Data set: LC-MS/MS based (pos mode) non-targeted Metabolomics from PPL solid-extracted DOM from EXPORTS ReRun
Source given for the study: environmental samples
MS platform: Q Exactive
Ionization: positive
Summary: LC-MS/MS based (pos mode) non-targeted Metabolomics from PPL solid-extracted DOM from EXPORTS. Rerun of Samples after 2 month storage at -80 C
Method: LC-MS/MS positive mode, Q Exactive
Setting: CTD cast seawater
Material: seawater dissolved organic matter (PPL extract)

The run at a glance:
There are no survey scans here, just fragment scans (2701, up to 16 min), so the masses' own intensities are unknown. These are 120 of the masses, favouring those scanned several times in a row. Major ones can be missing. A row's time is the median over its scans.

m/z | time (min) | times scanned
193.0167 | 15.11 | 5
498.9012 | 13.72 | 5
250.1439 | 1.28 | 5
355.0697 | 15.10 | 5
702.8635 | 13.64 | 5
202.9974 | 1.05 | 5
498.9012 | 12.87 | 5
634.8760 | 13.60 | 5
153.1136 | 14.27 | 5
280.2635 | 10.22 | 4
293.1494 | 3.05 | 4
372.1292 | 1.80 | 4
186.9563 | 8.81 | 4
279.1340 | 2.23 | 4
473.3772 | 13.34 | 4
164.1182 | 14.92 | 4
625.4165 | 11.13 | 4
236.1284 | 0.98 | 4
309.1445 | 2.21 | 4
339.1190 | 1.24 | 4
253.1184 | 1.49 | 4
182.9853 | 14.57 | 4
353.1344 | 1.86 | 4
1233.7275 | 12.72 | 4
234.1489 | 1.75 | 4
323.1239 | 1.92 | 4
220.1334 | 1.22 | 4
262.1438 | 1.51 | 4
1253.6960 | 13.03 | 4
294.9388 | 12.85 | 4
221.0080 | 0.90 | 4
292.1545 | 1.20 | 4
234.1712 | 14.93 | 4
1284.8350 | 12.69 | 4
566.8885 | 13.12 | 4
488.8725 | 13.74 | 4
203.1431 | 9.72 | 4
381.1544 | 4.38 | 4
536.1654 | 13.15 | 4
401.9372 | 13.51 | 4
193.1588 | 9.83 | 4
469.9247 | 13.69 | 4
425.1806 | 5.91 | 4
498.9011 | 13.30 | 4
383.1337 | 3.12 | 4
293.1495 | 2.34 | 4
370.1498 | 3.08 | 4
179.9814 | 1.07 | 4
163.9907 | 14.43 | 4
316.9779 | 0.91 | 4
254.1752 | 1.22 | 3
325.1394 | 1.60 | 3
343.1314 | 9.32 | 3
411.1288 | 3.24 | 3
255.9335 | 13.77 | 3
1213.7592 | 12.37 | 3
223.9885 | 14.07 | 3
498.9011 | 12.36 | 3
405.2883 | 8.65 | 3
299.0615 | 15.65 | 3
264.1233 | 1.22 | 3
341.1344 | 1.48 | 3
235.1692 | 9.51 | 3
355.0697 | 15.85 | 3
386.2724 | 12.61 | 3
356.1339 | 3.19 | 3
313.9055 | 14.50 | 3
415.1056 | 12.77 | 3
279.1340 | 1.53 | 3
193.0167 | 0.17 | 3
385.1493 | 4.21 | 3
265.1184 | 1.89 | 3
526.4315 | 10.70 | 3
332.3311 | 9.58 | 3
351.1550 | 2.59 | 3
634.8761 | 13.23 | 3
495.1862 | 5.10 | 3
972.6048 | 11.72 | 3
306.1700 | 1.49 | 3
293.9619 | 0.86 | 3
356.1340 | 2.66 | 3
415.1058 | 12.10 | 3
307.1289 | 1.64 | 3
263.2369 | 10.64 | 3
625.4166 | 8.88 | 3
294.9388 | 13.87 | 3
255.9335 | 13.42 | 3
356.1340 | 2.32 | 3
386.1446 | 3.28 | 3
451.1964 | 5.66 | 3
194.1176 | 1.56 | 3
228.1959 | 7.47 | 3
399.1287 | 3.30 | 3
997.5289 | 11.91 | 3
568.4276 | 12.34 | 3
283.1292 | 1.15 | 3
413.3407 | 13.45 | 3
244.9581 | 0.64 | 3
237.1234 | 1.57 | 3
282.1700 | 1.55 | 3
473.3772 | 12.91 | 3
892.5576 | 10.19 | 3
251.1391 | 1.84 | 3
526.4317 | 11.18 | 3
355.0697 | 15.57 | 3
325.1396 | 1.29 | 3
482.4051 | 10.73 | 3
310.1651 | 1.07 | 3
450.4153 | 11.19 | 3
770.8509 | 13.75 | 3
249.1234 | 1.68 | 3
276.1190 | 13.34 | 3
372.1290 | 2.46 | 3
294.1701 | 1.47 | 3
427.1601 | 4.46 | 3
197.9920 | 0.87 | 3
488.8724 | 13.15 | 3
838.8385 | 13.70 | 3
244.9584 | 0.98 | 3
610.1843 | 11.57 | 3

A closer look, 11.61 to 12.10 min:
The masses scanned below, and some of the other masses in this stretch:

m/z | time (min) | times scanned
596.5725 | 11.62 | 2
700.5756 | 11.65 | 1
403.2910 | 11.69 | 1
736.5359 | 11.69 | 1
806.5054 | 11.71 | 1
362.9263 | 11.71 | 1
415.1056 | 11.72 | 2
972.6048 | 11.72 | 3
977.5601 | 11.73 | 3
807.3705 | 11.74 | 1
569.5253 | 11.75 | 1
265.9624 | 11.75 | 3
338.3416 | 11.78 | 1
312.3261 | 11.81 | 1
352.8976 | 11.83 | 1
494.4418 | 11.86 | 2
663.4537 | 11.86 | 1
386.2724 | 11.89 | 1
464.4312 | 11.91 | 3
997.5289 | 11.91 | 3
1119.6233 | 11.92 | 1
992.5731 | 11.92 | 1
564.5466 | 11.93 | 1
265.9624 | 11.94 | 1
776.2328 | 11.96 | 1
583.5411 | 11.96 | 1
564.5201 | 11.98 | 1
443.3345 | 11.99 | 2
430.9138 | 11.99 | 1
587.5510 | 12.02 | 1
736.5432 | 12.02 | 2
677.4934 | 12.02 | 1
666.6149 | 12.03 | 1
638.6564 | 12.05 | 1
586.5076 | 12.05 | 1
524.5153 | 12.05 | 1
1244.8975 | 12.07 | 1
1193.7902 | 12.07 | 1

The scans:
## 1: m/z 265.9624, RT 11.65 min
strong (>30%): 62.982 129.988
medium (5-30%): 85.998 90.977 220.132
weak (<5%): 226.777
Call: Likely inorganic or metal-containing ion.

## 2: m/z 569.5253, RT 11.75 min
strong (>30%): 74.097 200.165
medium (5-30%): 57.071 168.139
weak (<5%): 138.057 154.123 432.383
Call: Fragments with one fitting formula: 168.139 C10H18NO+, 74.097 C4H12N+.

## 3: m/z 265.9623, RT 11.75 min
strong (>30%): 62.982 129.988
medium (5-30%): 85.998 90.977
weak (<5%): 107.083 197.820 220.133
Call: Likely inorganic or metal-containing ion.

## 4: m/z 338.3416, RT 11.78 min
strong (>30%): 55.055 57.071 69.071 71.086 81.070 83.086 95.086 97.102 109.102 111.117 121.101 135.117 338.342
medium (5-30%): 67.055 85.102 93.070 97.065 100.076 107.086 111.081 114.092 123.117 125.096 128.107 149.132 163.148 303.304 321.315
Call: C22H44NO+; most likely C22H43NO as [M+H]+. No structure assigned.

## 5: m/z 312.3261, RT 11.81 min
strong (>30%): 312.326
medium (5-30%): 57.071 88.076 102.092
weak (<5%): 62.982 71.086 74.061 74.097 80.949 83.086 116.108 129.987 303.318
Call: C20H42NO+; most likely C20H41NO as [M+H]+. No structure assigned. Class: Fatty Acyls.

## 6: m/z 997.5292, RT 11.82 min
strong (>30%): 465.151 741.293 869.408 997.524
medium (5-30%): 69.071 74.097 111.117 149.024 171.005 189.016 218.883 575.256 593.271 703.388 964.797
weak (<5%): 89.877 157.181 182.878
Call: Fragments with one fitting formula: 149.024 C8H5O3+, 111.117 C8H15+, 74.097 C4H12N+. Often a marker: 149.024 (phthalate); isomers are possible.

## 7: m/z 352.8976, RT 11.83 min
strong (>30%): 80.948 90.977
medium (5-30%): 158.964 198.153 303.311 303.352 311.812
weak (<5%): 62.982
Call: Likely inorganic or metal-containing ion.

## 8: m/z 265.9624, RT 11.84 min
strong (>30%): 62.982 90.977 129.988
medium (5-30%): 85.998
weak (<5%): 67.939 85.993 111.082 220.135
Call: Likely inorganic or metal-containing ion.

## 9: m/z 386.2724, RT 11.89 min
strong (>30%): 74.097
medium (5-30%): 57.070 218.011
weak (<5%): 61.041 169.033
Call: Tentative formulas, best first: C21H40NO3S+ 0.61. The first would be C21H39NO3S as [M+H]+. Fragments with one fitting formula: 74.097 C4H12N+, 57.070 C4H9+.

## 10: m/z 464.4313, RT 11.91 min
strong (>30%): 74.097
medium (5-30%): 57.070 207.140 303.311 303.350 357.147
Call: Ion formula C26H58NO5+; adduct and structure open. This scan alone may not settle the call.

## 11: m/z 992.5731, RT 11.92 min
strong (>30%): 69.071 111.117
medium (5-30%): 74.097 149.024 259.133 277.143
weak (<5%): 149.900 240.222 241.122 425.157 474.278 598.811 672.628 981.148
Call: Fragments with one fitting formula: 111.117 C8H15+, 74.097 C4H12N+, 69.071 C5H9+.

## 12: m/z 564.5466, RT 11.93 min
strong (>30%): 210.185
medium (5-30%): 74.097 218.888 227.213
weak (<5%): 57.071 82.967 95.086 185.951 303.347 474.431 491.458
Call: Tentative formulas, best first: C35H70N3O2+ 0.50. Fragments with one fitting formula: 74.097 C4H12N+.

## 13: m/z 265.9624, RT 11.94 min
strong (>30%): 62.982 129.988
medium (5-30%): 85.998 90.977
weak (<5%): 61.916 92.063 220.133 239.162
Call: Likely inorganic or metal-containing ion.

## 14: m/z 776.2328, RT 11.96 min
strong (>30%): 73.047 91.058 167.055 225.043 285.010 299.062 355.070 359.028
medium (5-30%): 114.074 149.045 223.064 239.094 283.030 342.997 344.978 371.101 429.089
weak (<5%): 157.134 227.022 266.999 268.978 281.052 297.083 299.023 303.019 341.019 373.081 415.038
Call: Likely siloxane background ion.

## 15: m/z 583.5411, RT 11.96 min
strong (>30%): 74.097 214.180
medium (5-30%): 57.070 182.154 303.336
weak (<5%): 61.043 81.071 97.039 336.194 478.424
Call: Formula only (level 4): C35H70N2O4, [M+H]+.

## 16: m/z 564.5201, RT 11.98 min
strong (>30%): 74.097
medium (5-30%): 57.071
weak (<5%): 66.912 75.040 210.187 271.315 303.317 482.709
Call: Fragments with one fitting formula: 74.097 C4H12N+, 57.071 C4H9+.

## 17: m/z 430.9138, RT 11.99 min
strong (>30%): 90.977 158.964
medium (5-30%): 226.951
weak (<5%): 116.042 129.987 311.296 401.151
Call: Likely salt cluster ion.

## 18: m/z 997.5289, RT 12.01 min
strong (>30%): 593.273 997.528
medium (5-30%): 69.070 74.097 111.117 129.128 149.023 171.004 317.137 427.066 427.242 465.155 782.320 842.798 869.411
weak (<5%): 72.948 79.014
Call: Fragments with one fitting formula: 129.128 C8H17O+, 111.117 C8H15+, 74.097 C4H12N+, 69.070 C5H9+.

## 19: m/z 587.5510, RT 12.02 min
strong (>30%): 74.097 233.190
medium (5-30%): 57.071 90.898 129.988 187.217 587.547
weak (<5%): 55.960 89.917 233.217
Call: Tentative formulas, best first: C38H71N2O2+ 0.58. The first would be C38H70N2O2 as [M+H]+. Fragments with one fitting formula: 74.097 C4H12N+.

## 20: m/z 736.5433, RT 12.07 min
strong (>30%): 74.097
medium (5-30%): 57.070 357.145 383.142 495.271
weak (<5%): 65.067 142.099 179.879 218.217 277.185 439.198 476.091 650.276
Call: Fragments with one fitting formula: 74.097 C4H12N+, 57.070 C4H9+.

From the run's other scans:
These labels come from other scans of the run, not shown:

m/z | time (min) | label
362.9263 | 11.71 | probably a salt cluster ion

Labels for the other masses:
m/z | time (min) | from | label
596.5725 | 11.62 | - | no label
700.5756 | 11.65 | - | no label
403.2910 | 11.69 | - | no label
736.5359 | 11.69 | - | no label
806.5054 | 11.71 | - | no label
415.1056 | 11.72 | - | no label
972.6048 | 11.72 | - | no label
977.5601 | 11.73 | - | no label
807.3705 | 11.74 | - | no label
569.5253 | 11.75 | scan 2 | no label
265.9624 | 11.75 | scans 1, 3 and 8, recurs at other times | probably an inorganic or metal-containing ion (perhaps background, or a peak's tail)
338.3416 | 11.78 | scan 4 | probably C22H43NO [M+H]+
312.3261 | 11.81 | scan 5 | probably C20H41NO [M+H]+
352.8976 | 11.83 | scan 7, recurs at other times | probably an inorganic or metal-containing ion (perhaps background, or a peak's tail)
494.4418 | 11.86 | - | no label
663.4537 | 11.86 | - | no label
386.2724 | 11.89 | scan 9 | no label
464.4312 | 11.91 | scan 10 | probably C26H58NO5+
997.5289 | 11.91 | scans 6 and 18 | no label
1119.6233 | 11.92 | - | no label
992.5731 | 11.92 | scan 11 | no label
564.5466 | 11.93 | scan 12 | no label
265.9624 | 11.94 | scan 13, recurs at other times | probably an inorganic or metal-containing ion (perhaps background, or a peak's tail)
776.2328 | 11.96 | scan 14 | probably a siloxane background ion
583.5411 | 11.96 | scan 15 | probably C35H70N2O4 [M+H]+
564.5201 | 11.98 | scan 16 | no label
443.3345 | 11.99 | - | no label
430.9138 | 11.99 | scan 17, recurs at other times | probably a salt cluster ion (perhaps background, or a peak's tail)
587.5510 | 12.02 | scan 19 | no label
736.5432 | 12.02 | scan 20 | no label
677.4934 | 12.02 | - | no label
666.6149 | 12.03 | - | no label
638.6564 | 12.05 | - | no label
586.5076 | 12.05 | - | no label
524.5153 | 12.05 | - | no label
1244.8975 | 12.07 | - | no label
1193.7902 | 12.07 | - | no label